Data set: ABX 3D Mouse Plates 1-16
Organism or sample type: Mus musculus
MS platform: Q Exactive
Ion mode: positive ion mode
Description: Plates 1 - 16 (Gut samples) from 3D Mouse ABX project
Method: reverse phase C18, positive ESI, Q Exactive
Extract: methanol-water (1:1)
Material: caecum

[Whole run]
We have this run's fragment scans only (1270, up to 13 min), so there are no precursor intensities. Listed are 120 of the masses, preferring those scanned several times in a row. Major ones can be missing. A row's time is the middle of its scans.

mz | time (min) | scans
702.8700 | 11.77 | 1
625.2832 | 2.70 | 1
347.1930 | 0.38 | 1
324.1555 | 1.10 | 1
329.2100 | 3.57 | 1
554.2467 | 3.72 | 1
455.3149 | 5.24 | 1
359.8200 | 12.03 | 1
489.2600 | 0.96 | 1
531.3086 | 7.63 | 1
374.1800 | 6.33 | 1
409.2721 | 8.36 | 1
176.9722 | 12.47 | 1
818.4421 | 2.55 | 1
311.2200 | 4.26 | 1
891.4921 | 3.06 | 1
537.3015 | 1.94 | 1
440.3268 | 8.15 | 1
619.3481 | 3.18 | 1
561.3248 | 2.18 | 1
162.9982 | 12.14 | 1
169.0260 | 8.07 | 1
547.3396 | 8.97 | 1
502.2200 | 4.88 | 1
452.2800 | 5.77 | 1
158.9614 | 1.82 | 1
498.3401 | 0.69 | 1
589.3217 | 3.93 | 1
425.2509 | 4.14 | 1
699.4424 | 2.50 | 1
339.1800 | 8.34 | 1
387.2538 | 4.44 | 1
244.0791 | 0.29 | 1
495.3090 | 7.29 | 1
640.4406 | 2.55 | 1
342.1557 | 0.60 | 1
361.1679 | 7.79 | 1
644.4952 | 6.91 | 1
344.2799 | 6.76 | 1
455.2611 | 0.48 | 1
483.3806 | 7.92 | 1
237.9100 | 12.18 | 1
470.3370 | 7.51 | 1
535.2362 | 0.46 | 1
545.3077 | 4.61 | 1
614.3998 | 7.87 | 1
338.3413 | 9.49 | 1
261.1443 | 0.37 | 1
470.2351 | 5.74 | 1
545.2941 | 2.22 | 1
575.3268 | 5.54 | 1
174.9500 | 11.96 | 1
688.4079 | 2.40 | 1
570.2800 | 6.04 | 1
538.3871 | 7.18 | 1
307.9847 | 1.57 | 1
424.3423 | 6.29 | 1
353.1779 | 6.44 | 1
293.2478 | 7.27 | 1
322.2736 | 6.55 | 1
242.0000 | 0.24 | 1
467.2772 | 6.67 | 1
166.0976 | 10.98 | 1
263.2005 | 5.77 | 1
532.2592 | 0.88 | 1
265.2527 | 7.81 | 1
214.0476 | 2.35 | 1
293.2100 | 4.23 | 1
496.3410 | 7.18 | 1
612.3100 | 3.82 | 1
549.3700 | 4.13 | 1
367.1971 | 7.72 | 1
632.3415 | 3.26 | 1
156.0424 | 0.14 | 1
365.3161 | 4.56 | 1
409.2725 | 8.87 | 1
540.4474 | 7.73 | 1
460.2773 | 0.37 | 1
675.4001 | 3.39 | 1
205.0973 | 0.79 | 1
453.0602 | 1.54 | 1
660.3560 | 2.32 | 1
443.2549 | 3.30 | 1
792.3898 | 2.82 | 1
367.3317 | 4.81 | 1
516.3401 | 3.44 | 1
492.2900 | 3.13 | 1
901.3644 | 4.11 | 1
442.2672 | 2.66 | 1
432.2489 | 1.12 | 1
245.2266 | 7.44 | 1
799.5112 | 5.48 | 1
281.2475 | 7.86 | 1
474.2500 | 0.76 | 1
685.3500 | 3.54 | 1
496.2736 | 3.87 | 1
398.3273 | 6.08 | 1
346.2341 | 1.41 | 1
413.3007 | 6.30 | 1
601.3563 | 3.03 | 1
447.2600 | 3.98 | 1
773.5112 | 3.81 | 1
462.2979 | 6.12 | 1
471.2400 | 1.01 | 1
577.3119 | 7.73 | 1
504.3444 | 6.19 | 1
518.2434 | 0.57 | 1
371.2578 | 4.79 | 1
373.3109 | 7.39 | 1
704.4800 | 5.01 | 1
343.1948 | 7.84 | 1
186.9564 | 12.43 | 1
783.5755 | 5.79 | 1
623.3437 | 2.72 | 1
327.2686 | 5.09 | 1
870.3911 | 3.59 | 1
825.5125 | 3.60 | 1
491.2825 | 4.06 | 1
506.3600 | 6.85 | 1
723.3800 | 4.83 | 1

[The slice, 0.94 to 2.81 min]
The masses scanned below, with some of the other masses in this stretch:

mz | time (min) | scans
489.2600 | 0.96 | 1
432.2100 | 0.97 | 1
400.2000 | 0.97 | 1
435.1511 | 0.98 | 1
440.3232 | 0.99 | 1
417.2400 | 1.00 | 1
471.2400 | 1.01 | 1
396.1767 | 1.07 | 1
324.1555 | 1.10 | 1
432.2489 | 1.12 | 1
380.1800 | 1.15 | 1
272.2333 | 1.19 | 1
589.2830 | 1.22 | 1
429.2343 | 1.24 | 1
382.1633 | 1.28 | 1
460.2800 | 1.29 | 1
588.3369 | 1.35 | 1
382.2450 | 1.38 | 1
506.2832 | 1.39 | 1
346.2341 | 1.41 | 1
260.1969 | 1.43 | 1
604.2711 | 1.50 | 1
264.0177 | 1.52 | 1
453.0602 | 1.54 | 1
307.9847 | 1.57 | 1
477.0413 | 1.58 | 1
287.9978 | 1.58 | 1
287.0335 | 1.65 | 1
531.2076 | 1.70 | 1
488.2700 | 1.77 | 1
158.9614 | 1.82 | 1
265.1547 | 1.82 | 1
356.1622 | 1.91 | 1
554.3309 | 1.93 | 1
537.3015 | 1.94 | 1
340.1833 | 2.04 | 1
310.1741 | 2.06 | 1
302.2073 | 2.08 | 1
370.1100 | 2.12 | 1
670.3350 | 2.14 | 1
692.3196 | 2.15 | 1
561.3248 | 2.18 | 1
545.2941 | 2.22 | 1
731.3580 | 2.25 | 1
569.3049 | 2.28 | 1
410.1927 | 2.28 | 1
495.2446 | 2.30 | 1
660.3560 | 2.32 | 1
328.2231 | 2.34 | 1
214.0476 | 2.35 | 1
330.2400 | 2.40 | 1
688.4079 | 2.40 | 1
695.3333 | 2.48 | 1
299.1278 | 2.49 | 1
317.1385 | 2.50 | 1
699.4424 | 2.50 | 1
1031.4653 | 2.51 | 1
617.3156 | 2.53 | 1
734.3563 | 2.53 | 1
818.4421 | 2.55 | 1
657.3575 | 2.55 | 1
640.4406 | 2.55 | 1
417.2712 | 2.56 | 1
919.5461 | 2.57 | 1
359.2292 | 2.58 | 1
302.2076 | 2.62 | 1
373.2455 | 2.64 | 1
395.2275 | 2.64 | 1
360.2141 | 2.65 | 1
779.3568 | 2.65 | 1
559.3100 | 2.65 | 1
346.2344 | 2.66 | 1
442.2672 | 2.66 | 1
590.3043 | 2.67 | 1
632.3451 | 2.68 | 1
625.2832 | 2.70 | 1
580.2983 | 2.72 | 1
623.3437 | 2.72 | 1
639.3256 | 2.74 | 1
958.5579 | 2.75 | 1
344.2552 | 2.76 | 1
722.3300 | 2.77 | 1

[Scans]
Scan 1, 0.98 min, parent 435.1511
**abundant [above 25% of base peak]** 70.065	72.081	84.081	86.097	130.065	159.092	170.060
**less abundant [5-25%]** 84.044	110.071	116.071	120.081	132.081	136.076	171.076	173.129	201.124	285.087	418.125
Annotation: The ion is C19H23N4O8+. Estimated probability 0.98.
Peak assignments:
  m/z 418.125 C19H20N3O8+ (loss of NH3)
  m/z 285.087 C15H13N2O4+ (loss of C4H10N2O4)
  m/z 201.124 C9H17N2O3+
  m/z 173.129 C8H17N2O2+
  m/z 171.076 C7H11N2O3+
  m/z 170.060 C11H8NO+
  m/z 159.092 C10H11N2+
  m/z 136.076 C8H10NO+
  m/z 132.081 C9H10N+
  m/z 130.065 C9H8N+
  m/z 120.081 C8H10N+
  m/z 116.071 C5H10NO2+
  m/z 110.071 C5H8N3+
  m/z 86.097 C5H12N+
  m/z 84.081 C5H10N+
  m/z 84.044 C4H6NO+
  m/z 72.081 C4H10N+
  m/z 70.065 C4H8N+

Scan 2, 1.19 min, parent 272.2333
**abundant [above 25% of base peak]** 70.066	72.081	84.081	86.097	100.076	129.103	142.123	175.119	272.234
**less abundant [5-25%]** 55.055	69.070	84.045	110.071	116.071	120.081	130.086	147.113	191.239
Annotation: Ion C14H30N3O2+, likely [M+H]+ of C14H29N3O2; structure open. Estimated probability 0.75.
Peak assignments:
  m/z 272.234 C14H30N3O2+ (precursor)
  m/z 147.113 C6H15N2O2+ (loss of C8H15N)
  m/z 142.123 C8H16NO+ (loss of C6H14N2O)
  m/z 130.086 C6H12NO2+ (loss of C8H18N2)
  m/z 129.103 C6H13N2O+ (loss of C8H17NO)
  m/z 120.081 C8H10N+
  m/z 116.071 C5H10NO2+ (loss of C9H20N2)
  m/z 110.071 C5H8N3+
  m/z 100.076 C5H10NO+ (loss of C9H20N2O)
  m/z 86.097 C5H12N+ (loss of C9H18N2O2)
  m/z 84.081 C5H10N+ (loss of C9H20N2O2)
  m/z 84.045 C4H6NO+ (loss of C10H24N2O)
  m/z 72.081 C4H10N+
  m/z 70.066 C4H8N+
  m/z 69.070 C5H9+
  m/z 55.055 C4H7+

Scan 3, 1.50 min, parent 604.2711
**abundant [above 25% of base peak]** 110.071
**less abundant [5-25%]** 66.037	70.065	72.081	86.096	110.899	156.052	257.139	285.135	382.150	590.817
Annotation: Tentative composition C27H38N7O9+. Estimated probability 0.67.
Peak assignments:
  m/z 382.150 C18H24NO8+
  m/z 285.135 C15H17N4O2+
  m/z 257.139 C13H21O5+
  m/z 110.071 C5H8N3+
  m/z 86.096 C5H12N+
  m/z 72.081 C4H10N+
  m/z 70.065 C4H8N+

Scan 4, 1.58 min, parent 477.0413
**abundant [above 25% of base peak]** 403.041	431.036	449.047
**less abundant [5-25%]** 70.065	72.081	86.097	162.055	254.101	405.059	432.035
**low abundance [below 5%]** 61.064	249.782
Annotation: Losses from the precursor: CO to 449.047, CH2O2 to 431.036, C2H2O3 to 403.041. Low-mass fragments fit 86.097 C5H12N+, 72.081 C4H10N+, 70.065 C4H8N+. Often a marker: 86.097 (leucine or isoleucine immonium); isomers are possible. No formula scored well. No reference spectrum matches.

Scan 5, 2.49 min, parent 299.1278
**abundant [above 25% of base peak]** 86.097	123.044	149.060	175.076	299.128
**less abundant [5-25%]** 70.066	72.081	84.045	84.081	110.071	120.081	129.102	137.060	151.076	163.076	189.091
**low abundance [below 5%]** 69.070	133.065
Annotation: Low-mass fragments fit 129.102 C6H13N2O+, 123.044 C7H7O2+, 120.081 C8H10N+, 110.071 C5H8N3+, 86.097 C5H12N+, 84.081 C5H10N+, 84.045 C4H6NO+, 72.081 C4H10N+, 70.066 C4H8N+. Often a marker: 86.097 (leucine or isoleucine immonium); isomers are possible. Candidate ion formulas, none certain: C13H20ClN4O2+ 0.09. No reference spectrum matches.

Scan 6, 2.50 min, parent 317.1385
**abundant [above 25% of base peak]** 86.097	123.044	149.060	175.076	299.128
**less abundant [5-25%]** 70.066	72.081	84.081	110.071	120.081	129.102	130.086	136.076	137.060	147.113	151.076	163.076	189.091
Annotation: Losses from the precursor: H2O to 299.128. Low-mass fragments fit 147.113 C6H15N2O2+, 136.076 C8H10NO+, 129.102 C6H13N2O+, 123.044 C7H7O2+, 120.081 C8H10N+, 110.071 C5H8N3+, 86.097 C5H12N+, 84.081 C5H10N+, 72.081 C4H10N+, 70.066 C4H8N+. Often a marker: 86.097 (leucine or isoleucine immonium); isomers are possible. Candidate ion formulas, none certain: C12H22N4O4P+ 0.28. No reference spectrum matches.

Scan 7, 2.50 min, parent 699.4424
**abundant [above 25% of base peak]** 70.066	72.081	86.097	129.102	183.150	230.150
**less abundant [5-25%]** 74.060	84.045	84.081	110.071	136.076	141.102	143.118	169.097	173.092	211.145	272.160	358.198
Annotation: Low-mass fragments fit 173.092 C7H13N2O3+, 143.118 C7H15N2O+, 141.102 C7H13N2O+, 136.076 C8H10NO+, 129.102 C6H13N2O+, 110.071 C5H8N3+, 86.097 C5H12N+, 84.081 C5H10N+, 84.045 C4H6NO+, 74.060 C3H8NO+, 72.081 C4H10N+, 70.066 C4H8N+. Often a marker: 110.071 (histidine immonium), 86.097 (leucine or isoleucine immonium), 84.081 (lysine or pipecolate immonium); isomers are possible. No formula scored well. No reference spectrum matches.

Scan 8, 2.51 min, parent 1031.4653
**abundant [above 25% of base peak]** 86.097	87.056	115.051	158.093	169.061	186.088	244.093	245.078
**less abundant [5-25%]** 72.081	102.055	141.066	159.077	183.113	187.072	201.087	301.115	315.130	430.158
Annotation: Ion C40H72N12NaO14S2+, likely [2M+Na]+ of C20H36N6O7S; structure open. Another ion of the same compound would help confirm this. Estimated probability 0.76.
Peak assignments:
  m/z 186.088 C7H12N3O3+
  m/z 169.061 C7H9N2O3+
  m/z 159.077 C6H11N2O3+
  m/z 158.093 C6H12N3O2+
  m/z 141.066 C6H9N2O2+
  m/z 115.051 C4H7N2O2+
  m/z 102.055 C4H8NO2+
  m/z 87.056 C3H7N2O+
  m/z 86.097 C5H12N+
  m/z 72.081 C4H10N+

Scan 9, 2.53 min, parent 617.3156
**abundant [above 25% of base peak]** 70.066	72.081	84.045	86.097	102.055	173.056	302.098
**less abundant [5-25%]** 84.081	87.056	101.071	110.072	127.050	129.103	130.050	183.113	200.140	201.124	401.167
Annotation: Tentative composition C26H45N6O11+. Another ion of the same compound would help confirm this. Estimated probability 0.53.
Peak assignments:
  m/z 401.167 C16H25N4O8+
  m/z 302.098 C11H16N3O7+
  m/z 201.124 C9H17N2O3+
  m/z 200.140 C9H18N3O2+
  m/z 183.113 C9H15N2O2+
  m/z 173.056 C6H9N2O4+
  m/z 130.050 C5H8NO3+
  m/z 129.103 C6H13N2O+
  m/z 127.050 C5H7N2O2+
  m/z 110.072 C5H8N3+
  m/z 102.055 C4H8NO2+
  m/z 101.071 C4H9N2O+
  m/z 87.056 C3H7N2O+
  m/z 86.097 C5H12N+
  m/z 84.081 C5H10N+
  m/z 84.045 C4H6NO+
  m/z 72.081 C4H10N+
  m/z 70.066 C4H8N+

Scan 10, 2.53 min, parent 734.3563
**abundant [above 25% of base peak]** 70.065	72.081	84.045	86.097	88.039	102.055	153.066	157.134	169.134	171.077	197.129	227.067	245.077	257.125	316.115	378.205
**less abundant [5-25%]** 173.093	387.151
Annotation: Tentative composition C30H52N7O14+. A better scan would help confirm this. Estimated probability 0.80.
Peak assignments:
  m/z 378.205 C20H24N7O+
  m/z 257.125 C10H17N4O4+
  m/z 245.077 C9H13N2O6+
  m/z 227.067 C9H11N2O5+
  m/z 197.129 C10H17N2O2+
  m/z 173.093 C7H13N2O3+
  m/z 171.077 C7H11N2O3+
  m/z 169.134 C9H17N2O+
  m/z 157.134 C8H17N2O+
  m/z 153.066 C7H9N2O2+
  m/z 102.055 C4H8NO2+
  m/z 88.039 C3H6NO2+
  m/z 86.097 C5H12N+
  m/z 84.045 C4H6NO+
  m/z 72.081 C4H10N+
  m/z 70.065 C4H8N+

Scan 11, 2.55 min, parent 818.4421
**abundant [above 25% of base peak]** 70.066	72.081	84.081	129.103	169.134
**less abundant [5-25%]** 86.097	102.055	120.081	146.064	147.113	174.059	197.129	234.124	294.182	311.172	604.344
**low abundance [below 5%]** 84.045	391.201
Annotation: Tentatively CC(C)C(N)C(=O)NC(CC(=O)O)C(=O)N1CCCC1C(=O)NC(C(=O)NC(CC(N)=O)C(=O)NC(Cc1ccccc1)C(=O)NC(CCCCN)C(=O)O)C(C)C or a related isomer (C38H59N9O11, [M+H]+). Estimated probability 0.60.
Peak assignments:
  m/z 294.182 C15H24N3O3+
  m/z 234.124 C12H16N3O2+
  m/z 197.129 C10H17N2O2+
  m/z 169.134 C9H17N2O+
  m/z 147.113 C6H15N2O2+
  m/z 129.103 C6H13N2O+
  m/z 120.081 C8H10N+
  m/z 102.055 C4H8NO2+
  m/z 86.097 C5H12N+
  m/z 84.081 C5H10N+
  m/z 72.081 C4H10N+
  m/z 70.066 C4H8N+

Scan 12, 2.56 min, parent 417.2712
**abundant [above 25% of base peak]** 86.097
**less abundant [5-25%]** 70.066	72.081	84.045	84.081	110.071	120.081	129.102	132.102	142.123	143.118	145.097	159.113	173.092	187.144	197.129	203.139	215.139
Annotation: Ion C19H37N4O6+, likely [M+H]+ of C19H36N4O6; structure open. Estimated probability 0.89. Class: Polypeptides.
Peak assignments:
  m/z 215.139 C10H19N2O3+
  m/z 203.139 C9H19N2O3+
  m/z 197.129 C10H17N2O2+
  m/z 187.144 C9H19N2O2+
  m/z 173.092 C7H13N2O3+
  m/z 159.113 C7H15N2O2+
  m/z 145.097 C6H13N2O2+
  m/z 143.118 C7H15N2O+
  m/z 142.123 C8H16NO+
  m/z 132.102 C6H14NO2+
  m/z 129.102 C6H13N2O+
  m/z 120.081 C8H10N+
  m/z 110.071 C5H8N3+
  m/z 86.097 C5H12N+
  m/z 84.081 C5H10N+
  m/z 84.045 C4H6NO+
  m/z 72.081 C4H10N+
  m/z 70.066 C4H8N+

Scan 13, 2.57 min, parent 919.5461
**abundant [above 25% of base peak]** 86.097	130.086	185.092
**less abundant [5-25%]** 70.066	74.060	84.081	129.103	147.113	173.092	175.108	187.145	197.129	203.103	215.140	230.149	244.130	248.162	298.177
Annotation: Low-mass fragments fit 173.092 C7H13N2O3+, 147.113 C6H15N2O2+, 130.086 C6H12NO2+, 129.103 C6H13N2O+, 86.097 C5H12N+, 84.081 C5H10N+, 74.060 C3H8NO+, 70.066 C4H8N+. Often a marker: 86.097 (leucine or isoleucine immonium); isomers are possible. No formula scored well. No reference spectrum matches.

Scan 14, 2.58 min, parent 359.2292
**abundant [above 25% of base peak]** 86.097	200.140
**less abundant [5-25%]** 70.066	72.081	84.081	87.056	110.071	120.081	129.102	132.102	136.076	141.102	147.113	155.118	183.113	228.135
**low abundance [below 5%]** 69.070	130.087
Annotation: Tentatively Asn-Leu-Ile, CCC(C)C(NC(=O)C(CC(C)C)NC(=O)C(N)CC(N)=O)C(=O)O or a related isomer (C16H30N4O5, [M+H]+). Estimated probability 0.52.
Peak assignments:
  m/z 228.135 C10H18N3O3+ (loss of C6H13NO2)
  m/z 200.140 C9H18N3O2+ (loss of C7H13NO3)
  m/z 183.113 C9H15N2O2+ (loss of C7H16N2O3)
  m/z 155.118 C8H15N2O+
  m/z 147.113 C6H15N2O2+
  m/z 141.102 C7H13N2O+
  m/z 136.076 C8H10NO+
  m/z 132.102 C6H14NO2+
  m/z 130.087 C6H12NO2+
  m/z 129.102 C6H13N2O+
  m/z 120.081 C8H10N+
  m/z 110.071 C5H8N3+
  m/z 87.056 C3H7N2O+
  m/z 86.097 C5H12N+
  m/z 84.081 C5H10N+
  m/z 72.081 C4H10N+
  m/z 70.066 C4H8N+
  m/z 69.070 C5H9+

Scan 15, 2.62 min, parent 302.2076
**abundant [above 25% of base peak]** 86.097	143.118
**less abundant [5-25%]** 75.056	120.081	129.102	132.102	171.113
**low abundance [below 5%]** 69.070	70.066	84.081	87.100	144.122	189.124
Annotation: Ion C14H28N3O4+, likely [M+H]+ of C14H27N3O4; structure open. Estimated probability 0.99.
Peak assignments:
  m/z 171.113 C8H15N2O2+ (loss of C6H13NO2)
  m/z 143.118 C7H15N2O+ (loss of C7H13NO3)
  m/z 132.102 C6H14NO2+ (loss of C8H14N2O2)
  m/z 129.102 C6H13N2O+ (loss of C8H15NO3)
  m/z 120.081 C8H10N+
  m/z 86.097 C5H12N+
  m/z 75.056 C2H7N2O+
Possible structures for C14H27N3O4 [M+H]+ (probability):
  17% Gly-Ile-Ile, CCC(C)C(NC(=O)C(NC(=O)CN)C(C)CC)C(=O)O
  5% Gly-Leu-Ile, CCC(C)C(NC(=O)C(CC(C)C)NC(=O)CN)C(=O)O
  4% Gly-Ile-Leu, CCC(C)C(NC(=O)CN)C(=O)NC(CC(C)C)C(=O)O
  74% none of these

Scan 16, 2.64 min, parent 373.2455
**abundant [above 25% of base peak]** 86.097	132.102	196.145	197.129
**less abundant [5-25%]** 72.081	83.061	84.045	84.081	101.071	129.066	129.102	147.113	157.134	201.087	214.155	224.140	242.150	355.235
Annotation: Tentatively Gln-Leu-Ile, CCC(C)C(NC(=O)C(CC(C)C)NC(=O)C(N)CCC(N)=O)C(=O)O or a related isomer (C17H32N4O5, [M+H]+). Estimated probability 0.51.
Peak assignments:
  m/z 355.235 C17H31N4O4+ (loss of H2O)
  m/z 242.150 C11H20N3O3+ (loss of C6H13NO2)
  m/z 224.140 C11H18N3O2+ (loss of C6H15NO3)
  m/z 214.155 C10H20N3O2+ (loss of C7H13NO3)
  m/z 201.087 C8H13N2O4+ (loss of C9H20N2O)
  m/z 197.129 C10H17N2O2+ (loss of C7H16N2O3)
  m/z 196.145 C10H18N3O+ (loss of C7H15NO4)
  m/z 157.134 C8H17N2O+
  m/z 147.113 C6H15N2O2+
  m/z 132.102 C6H14NO2+
  m/z 129.102 C6H13N2O+
  m/z 129.066 C5H9N2O2+
  m/z 101.071 C4H9N2O+
  m/z 86.097 C5H12N+
  m/z 84.081 C5H10N+
  m/z 84.045 C4H6NO+
  m/z 83.061 C4H7N2+
  m/z 72.081 C4H10N+

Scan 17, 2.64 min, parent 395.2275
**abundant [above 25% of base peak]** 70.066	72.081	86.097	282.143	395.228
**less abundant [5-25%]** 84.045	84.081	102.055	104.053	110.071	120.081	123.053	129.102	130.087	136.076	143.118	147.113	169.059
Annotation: Elutes with scan 16, and the two masses fit one molecule, C17H32N4O5, as [M+H]+ there and [M+Na]+ here. So this ion is probably C17H32N4NaO5+.
Peak assignments:
  m/z 395.228 C17H32N4NaO5+ (precursor)
  m/z 282.143 C11H21N3NaO4+ (loss of C6H11NO)
  m/z 169.059 C5H10N2NaO3+
  m/z 147.113 C6H15N2O2+
  m/z 143.118 C7H15N2O+
  m/z 136.076 C8H10NO+
  m/z 130.087 C6H12NO2+
  m/z 129.102 C6H13N2O+
  m/z 123.053 C4H8N2NaO+
  m/z 120.081 C8H10N+
  m/z 110.071 C5H8N3+
  m/z 102.055 C4H8NO2+
  m/z 86.097 C5H12N+
  m/z 84.081 C5H10N+
  m/z 84.045 C4H6NO+
  m/z 72.081 C4H10N+
  m/z 70.066 C4H8N+

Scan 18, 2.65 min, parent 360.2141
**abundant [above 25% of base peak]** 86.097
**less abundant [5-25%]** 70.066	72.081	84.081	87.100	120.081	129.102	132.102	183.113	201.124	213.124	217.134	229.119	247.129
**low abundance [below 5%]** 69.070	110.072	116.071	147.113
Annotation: Ion C16H30N3O6+, likely [M+H]+ of C16H29N3O6; structure open. Estimated probability 0.97.
Peak assignments:
  m/z 247.129 C10H19N2O5+ (loss of C6H11NO)
  m/z 229.119 C10H17N2O4+ (loss of C6H13NO2)
  m/z 217.134 C13H17N2O+
  m/z 213.124 C10H17N2O3+ (loss of C6H13NO3)
  m/z 201.124 C9H17N2O3+ (loss of C7H13NO3)
  m/z 183.113 C9H15N2O2+ (loss of C7H15NO4)
  m/z 147.113 C6H15N2O2+
  m/z 132.102 C6H14NO2+
  m/z 129.102 C6H13N2O+
  m/z 120.081 C8H10N+
  m/z 116.071 C5H10NO2+
  m/z 86.097 C5H12N+
  m/z 84.081 C5H10N+
  m/z 72.081 C4H10N+
  m/z 70.066 C4H8N+
Possible structures for C16H29N3O6 [M+H]+ (probability):
  13% Ile-Asp-Ile, CCC(C)C(N)C(=O)NC(CC(=O)O)C(=O)NC(C(=O)O)C(C)CC
  8% Leu-Asp-Ile, CCC(C)C(NC(=O)C(CC(=O)O)NC(=O)C(N)CC(C)C)C(=O)O
  6% Ile-Asp-Leu, CCC(C)C(N)C(=O)NC(CC(=O)O)C(=O)NC(CC(C)C)C(=O)O
  6% Leu-Asp-Leu, CC(C)CC(N)C(=O)NC(CC(=O)O)C(=O)NC(CC(C)C)C(=O)O
  67% none of these

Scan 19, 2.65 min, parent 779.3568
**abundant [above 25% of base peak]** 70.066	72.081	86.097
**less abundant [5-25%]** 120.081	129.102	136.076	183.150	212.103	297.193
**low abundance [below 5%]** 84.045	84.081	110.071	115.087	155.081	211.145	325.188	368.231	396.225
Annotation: Tentative composition C34H51N8O13+. Estimated probability 0.81.
Peak assignments:
  m/z 396.225 C18H30N5O5+
  m/z 368.231 C17H30N5O4+
  m/z 297.193 C14H25N4O3+
  m/z 212.103 C9H14N3O3+
  m/z 211.145 C11H19N2O2+
  m/z 183.150 C10H19N2O+
  m/z 136.076 C8H10NO+
  m/z 129.102 C6H13N2O+
  m/z 120.081 C8H10N+
  m/z 115.087 C5H11N2O+
  m/z 110.071 C5H8N3+
  m/z 86.097 C5H12N+
  m/z 84.081 C5H10N+
  m/z 72.081 C4H10N+
  m/z 70.066 C4H8N+

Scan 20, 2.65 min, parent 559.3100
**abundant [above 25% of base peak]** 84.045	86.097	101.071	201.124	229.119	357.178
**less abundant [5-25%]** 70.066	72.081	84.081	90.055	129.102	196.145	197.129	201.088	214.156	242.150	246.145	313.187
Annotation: Ion C24H43N6O9+, likely [M+H]+ of C24H42N6O9; structure open. Estimated probability 0.81.
Peak assignments:
  m/z 357.178 C15H25N4O6+
  m/z 246.145 C10H20N3O4+
  m/z 242.150 C11H20N3O3+
  m/z 229.119 C10H17N2O4+
  m/z 214.156 C10H20N3O2+
  m/z 201.124 C9H17N2O3+
  m/z 201.088 C8H13N2O4+
  m/z 197.129 C10H17N2O2+
  m/z 196.145 C10H18N3O+
  m/z 129.102 C6H13N2O+
  m/z 101.071 C4H9N2O+
  m/z 90.055 C3H8NO2+
  m/z 86.097 C5H12N+
  m/z 84.081 C5H10N+
  m/z 84.045 C4H6NO+
  m/z 72.081 C4H10N+
  m/z 70.066 C4H8N+
Possible structures for C24H42N6O9 [M+H]+ (probability):
  10% CC(C)CC(NC(=O)C(N)CC(=O)O)C(=O)NC(CCC(N)=O)C(=O)NC(CC(C)C)C(=O)NC(C)C(=O)O (in silico)
  90% none of these

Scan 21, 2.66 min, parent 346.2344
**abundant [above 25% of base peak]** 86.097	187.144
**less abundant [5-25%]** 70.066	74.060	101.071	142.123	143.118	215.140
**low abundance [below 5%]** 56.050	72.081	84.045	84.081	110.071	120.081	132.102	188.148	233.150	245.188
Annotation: Ion C16H32N3O5+, likely [M+H]+ of C16H31N3O5; structure open. Estimated probability 0.99.
Peak assignments:
  m/z 215.140 C10H19N2O3+ (loss of C6H13NO2)
  m/z 187.144 C9H19N2O2+ (loss of C7H13NO3)
  m/z 143.118 C7H15N2O+
  m/z 142.123 C8H16NO+
  m/z 120.081 C8H10N+
  m/z 101.071 C4H9N2O+
  m/z 86.097 C5H12N+
  m/z 84.045 C4H6NO+
  m/z 74.060 C3H8NO+
  m/z 70.066 C4H8N+
Possible structures for C16H31N3O5 [M+H]+ (probability):
  13% Thr-Ile-Ile, CCC(C)C(NC(=O)C(NC(=O)C(N)C(C)O)C(C)CC)C(=O)O
  7% Thr-Ile-Leu, CCC(C)C(NC(=O)C(N)C(C)O)C(=O)NC(CC(C)C)C(=O)O
  5% Thr-Leu-Ile, CCC(C)C(NC(=O)C(CC(C)C)NC(=O)C(N)C(C)O)C(=O)O
  75% none of these

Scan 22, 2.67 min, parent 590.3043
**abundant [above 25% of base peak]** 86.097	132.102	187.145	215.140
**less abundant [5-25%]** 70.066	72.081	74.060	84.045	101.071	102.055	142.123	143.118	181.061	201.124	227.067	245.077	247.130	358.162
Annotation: Low-mass fragments fit 143.118 C7H15N2O+, 142.123 C8H16NO+, 132.102 C6H14NO2+, 102.055 C4H8NO2+, 101.071 C4H9N2O+, 86.097 C5H12N+, 84.045 C4H6NO+, 74.060 C3H8NO+, 72.081 C4H10N+, 70.066 C4H8N+. Often a marker: 86.097 (leucine or isoleucine immonium), 70.066 (proline immonium); isomers are possible. No formula scored well. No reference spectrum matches.

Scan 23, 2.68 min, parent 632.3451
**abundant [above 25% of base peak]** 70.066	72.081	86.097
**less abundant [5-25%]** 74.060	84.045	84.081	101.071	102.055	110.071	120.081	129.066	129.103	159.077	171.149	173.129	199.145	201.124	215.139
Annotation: Low-mass fragments fit 173.129 C8H17N2O2+, 171.149 C9H19N2O+, 159.077 C6H11N2O3+, 129.103 C6H13N2O+, 129.066 C5H9N2O2+, 120.081 C8H10N+, 110.071 C5H8N3+, 102.055 C4H8NO2+, 101.071 C4H9N2O+, 86.097 C5H12N+, 84.081 C5H10N+, 84.045 C4H6NO+, 74.060 C3H8NO+, 72.081 C4H10N+, 70.066 C4H8N+. Often a marker: 110.071 (histidine immonium), 86.097 (leucine or isoleucine immonium), 84.081 (lysine or pipecolate immonium); isomers are possible. Candidate ion formulas, none certain: C35H46N5O6+ 0.08. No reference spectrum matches.

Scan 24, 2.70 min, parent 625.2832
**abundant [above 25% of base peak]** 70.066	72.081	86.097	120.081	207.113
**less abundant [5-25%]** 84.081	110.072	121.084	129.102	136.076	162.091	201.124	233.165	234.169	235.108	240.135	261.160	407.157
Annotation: Tentative composition C27H41N6O11+. Estimated probability 0.53.
Peak assignments:
  m/z 261.160 C15H21N2O2+
  m/z 240.135 C11H18N3O3+
  m/z 235.108 C12H15N2O3+
  m/z 233.165 C14H21N2O+
  m/z 207.113 C11H15N2O2+
  m/z 201.124 C9H17N2O3+
  m/z 162.091 C10H12NO+
  m/z 136.076 C8H10NO+
  m/z 129.102 C6H13N2O+
  m/z 120.081 C8H10N+
  m/z 110.072 C5H8N3+
  m/z 86.097 C5H12N+
  m/z 84.081 C5H10N+
  m/z 72.081 C4H10N+
  m/z 70.066 C4H8N+

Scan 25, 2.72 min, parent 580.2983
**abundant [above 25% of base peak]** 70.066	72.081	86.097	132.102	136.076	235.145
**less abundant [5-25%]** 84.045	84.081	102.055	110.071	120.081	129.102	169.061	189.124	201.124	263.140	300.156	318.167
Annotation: Low-mass fragments fit 169.061 C7H9N2O3+, 136.076 C8H10NO+, 132.102 C6H14NO2+, 129.102 C6H13N2O+, 120.081 C8H10N+, 110.071 C5H8N3+, 102.055 C4H8NO2+, 86.097 C5H12N+, 84.081 C5H10N+, 84.045 C4H6NO+, 72.081 C4H10N+, 70.066 C4H8N+. Often a marker: 136.076 (tyrosine immonium), 120.081 (phenylalanine immonium), 110.071 (histidine immonium); isomers are possible. No formula scored well. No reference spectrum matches.

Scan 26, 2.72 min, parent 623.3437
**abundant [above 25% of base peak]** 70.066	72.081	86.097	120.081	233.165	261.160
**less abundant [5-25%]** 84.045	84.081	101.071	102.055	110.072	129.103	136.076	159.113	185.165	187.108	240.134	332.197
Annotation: Low-mass fragments fit 159.113 C7H15N2O2+, 136.076 C8H10NO+, 129.103 C6H13N2O+, 120.081 C8H10N+, 110.072 C5H8N3+, 102.055 C4H8NO2+, 101.071 C4H9N2O+, 86.097 C5H12N+, 84.081 C5H10N+, 84.045 C4H6NO+, 72.081 C4H10N+, 70.066 C4H8N+. Often a marker: 136.076 (tyrosine immonium), 120.081 (phenylalanine immonium), 110.072 (histidine immonium); isomers are possible. Candidate ion formulas, none certain: C34H47N4O7+ 0.11. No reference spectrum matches.

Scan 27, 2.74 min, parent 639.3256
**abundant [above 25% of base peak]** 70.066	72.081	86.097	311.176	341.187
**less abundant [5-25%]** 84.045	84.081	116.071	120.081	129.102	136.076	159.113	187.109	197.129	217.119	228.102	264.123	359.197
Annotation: Ion C30H47N4O11+, likely [M+H]+ of C30H46N4O11; structure open. A better scan would help confirm this. Estimated probability 0.80.
Peak assignments:
  m/z 359.197 C20H27N2O4+
  m/z 341.187 C20H25N2O3+
  m/z 311.176 C19H23N2O2+
  m/z 264.123 C14H18NO4+
  m/z 228.102 C14H14NO2+
  m/z 217.119 C9H17N2O4+
  m/z 197.129 C10H17N2O2+
  m/z 187.109 C8H15N2O3+
  m/z 159.113 C7H15N2O2+
  m/z 136.076 C8H10NO+
  m/z 129.102 C6H13N2O+
  m/z 120.081 C8H10N+
  m/z 116.071 C5H10NO2+
  m/z 86.097 C5H12N+
  m/z 84.081 C5H10N+
  m/z 84.045 C4H6NO+
  m/z 72.081 C4H10N+
  m/z 70.066 C4H8N+

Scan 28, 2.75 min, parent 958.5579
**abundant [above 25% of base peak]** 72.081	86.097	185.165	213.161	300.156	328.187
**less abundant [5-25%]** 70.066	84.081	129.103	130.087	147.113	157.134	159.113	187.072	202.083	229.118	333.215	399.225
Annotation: Ion C42H76N11O14+, likely [M+H]+ of C42H75N11O14; structure open. Estimated probability 0.89.
Peak assignments:
  m/z 328.187 C15H26N3O5+
  m/z 300.156 C13H22N3O5+
  m/z 229.118 C10H17N2O4+
  m/z 213.161 C11H21N2O2+
  m/z 202.083 C7H12N3O4+
  m/z 187.072 C7H11N2O4+
  m/z 185.165 C10H21N2O+
  m/z 159.113 C7H15N2O2+
  m/z 157.134 C8H17N2O+
  m/z 147.113 C6H15N2O2+
  m/z 130.087 C6H12NO2+
  m/z 129.103 C6H13N2O+
  m/z 86.097 C5H12N+
  m/z 84.081 C5H10N+
  m/z 72.081 C4H10N+
  m/z 70.066 C4H8N+

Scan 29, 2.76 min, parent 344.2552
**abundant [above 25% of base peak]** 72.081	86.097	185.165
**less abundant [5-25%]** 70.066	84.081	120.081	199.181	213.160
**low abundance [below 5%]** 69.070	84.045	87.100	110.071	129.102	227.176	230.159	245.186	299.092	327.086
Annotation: Ion C17H34N3O4+, likely [M+H]+ of C17H33N3O4; structure open. Estimated probability 0.97.
Peak assignments:
  m/z 213.160 C11H21N2O2+ (loss of C6H13NO2)
  m/z 199.181 C11H23N2O+ (loss of C6H11NO3)
  m/z 185.165 C10H21N2O+ (loss of C7H13NO3)
  m/z 129.102 C6H13N2O+
  m/z 120.081 C8H10N+
  m/z 110.071 C5H8N3+
  m/z 86.097 C5H12N+
  m/z 84.081 C5H10N+
  m/z 72.081 C4H10N+
  m/z 70.066 C4H8N+
Possible structures for C17H33N3O4 [M+H]+ (probability):
  6% Val-Ile-Ile, CCC(C)C(NC(=O)C(NC(=O)C(N)C(C)C)C(C)CC)C(=O)O
  4% Val-Ile-Leu, CCC(C)C(NC(=O)C(N)C(C)C)C(=O)NC(CC(C)C)C(=O)O
  3% Val-Leu-Ile, CCC(C)C(NC(=O)C(CC(C)C)NC(=O)C(N)C(C)C)C(=O)O
  87% none of these

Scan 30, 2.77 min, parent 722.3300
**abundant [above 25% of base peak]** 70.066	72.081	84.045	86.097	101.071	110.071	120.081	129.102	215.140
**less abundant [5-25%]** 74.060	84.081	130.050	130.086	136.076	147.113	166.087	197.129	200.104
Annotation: Tentative composition C30H49N7NaO12+. Another ion of the same compound would help confirm this. Estimated probability 0.58.
Peak assignments:
  m/z 215.140 C10H19N2O3+
  m/z 200.104 C8H14N3O3+
  m/z 197.129 C10H17N2O2+
  m/z 166.087 C9H12NO2+
  m/z 147.113 C6H15N2O2+
  m/z 136.076 C8H10NO+
  m/z 130.086 C6H12NO2+
  m/z 130.050 C5H8NO3+
  m/z 129.102 C6H13N2O+
  m/z 120.081 C8H10N+
  m/z 110.071 C5H8N3+
  m/z 101.071 C4H9N2O+
  m/z 86.097 C5H12N+
  m/z 84.081 C5H10N+
  m/z 84.045 C4H6NO+
  m/z 74.060 C3H8NO+
  m/z 72.081 C4H10N+
  m/z 70.066 C4H8N+

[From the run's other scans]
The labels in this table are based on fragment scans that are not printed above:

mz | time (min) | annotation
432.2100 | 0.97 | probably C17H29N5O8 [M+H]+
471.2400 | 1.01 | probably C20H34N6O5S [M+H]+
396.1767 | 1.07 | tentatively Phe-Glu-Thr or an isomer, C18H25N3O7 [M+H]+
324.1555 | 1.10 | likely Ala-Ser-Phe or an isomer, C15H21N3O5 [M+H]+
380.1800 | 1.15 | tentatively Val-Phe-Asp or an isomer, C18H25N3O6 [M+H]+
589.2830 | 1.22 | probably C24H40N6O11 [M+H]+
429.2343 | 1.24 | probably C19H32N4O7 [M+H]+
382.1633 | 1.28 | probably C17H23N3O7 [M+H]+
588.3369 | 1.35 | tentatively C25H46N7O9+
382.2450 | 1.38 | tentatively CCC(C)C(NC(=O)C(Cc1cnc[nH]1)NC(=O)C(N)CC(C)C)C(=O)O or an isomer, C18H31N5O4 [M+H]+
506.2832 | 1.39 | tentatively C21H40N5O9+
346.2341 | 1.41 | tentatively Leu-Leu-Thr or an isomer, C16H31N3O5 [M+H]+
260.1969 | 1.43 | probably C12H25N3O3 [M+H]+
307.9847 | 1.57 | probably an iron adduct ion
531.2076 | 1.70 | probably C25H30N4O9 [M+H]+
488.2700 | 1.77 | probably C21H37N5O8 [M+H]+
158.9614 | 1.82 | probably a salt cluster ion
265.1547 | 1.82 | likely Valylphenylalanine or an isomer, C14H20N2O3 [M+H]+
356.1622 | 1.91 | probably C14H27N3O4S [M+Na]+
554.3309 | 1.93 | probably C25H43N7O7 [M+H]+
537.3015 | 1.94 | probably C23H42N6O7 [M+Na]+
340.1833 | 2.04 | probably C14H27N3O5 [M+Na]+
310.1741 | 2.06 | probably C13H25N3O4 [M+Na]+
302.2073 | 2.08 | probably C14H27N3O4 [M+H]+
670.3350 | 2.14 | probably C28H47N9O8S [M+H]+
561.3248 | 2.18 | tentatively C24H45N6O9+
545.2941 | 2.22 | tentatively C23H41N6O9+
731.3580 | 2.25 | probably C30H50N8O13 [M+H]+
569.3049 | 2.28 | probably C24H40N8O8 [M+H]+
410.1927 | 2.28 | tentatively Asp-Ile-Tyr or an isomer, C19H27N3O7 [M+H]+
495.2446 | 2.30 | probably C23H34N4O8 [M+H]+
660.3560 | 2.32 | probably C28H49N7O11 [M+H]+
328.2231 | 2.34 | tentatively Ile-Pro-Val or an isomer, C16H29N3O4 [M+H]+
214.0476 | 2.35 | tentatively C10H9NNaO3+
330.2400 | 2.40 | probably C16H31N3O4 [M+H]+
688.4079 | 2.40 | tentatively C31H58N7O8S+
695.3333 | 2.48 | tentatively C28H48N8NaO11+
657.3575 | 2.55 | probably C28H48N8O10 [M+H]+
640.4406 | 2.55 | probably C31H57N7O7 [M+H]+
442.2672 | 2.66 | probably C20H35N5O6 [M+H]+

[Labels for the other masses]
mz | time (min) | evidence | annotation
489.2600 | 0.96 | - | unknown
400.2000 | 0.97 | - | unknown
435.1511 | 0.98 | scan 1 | C19H23N4O8+
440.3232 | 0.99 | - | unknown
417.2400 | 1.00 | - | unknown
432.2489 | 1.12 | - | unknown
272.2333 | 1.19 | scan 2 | probably C14H29N3O2 [M+H]+
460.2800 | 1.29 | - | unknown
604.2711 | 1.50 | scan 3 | tentatively C27H38N7O9+
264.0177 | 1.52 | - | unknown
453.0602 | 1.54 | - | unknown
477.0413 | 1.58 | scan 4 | unknown
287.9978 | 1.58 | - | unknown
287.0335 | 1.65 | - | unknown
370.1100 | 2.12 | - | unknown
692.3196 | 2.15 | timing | probably [M+Na]+ of the molecule that gives 670.3350 (C28H47N9O8S)
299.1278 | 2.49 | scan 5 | unknown
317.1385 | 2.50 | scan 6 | unknown
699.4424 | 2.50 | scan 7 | unknown
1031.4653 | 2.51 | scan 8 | probably C20H36N6O7S [2M+Na]+
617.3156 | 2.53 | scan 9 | tentatively C26H45N6O11+
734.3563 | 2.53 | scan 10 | tentatively C30H52N7O14+
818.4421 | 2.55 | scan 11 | tentatively CC(C)C(N)C(=O)NC(CC(=O)O)C(=O)N1CCCC1C(=O)NC(C(=O)NC(CC(N)=O)C(=O)NC(Cc1ccccc1)C(=O)NC(CCCCN)C(=O)O)C(C)C or an isomer, C38H59N9O11 [M+H]+
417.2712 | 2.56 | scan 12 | probably C19H36N4O6 [M+H]+
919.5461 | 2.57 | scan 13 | unknown
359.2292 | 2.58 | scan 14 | tentatively Asn-Leu-Ile or an isomer, C16H30N4O5 [M+H]+
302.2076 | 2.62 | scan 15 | probably C14H27N3O4 [M+H]+
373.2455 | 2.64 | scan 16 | tentatively Gln-Leu-Ile or an isomer, C17H32N4O5 [M+H]+
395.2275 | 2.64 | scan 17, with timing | probably [M+Na]+ of the molecule that gives 373.2455 (tentatively Gln-Leu-Ile or an isomer)
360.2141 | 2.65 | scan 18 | probably C16H29N3O6 [M+H]+
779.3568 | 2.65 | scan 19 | tentatively C34H51N8O13+
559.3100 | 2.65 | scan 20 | probably C24H42N6O9 [M+H]+
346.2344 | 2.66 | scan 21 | probably C16H31N3O5 [M+H]+
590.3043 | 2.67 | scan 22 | unknown
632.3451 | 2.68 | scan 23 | unknown
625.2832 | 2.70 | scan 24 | tentatively C27H41N6O11+
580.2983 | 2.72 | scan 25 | unknown
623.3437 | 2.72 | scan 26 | unknown
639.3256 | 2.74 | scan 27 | probably C30H46N4O11 [M+H]+
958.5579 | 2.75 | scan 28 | probably C42H75N11O14 [M+H]+
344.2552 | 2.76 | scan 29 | probably C17H33N3O4 [M+H]+
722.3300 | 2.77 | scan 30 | tentatively C30H49N7NaO12+

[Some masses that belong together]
- At 2.14 min, 2 masses probably come from one molecule, C28H47N9O8S: 670.3350 [M+H]+ and 692.3196 [M+Na]+.
- At 2.64 min, 2 masses probably come from one molecule, tentatively Gln-Leu-Ile or an isomer (C17H32N4O5): 373.2455 [M+H]+ and 395.2275 [M+Na]+.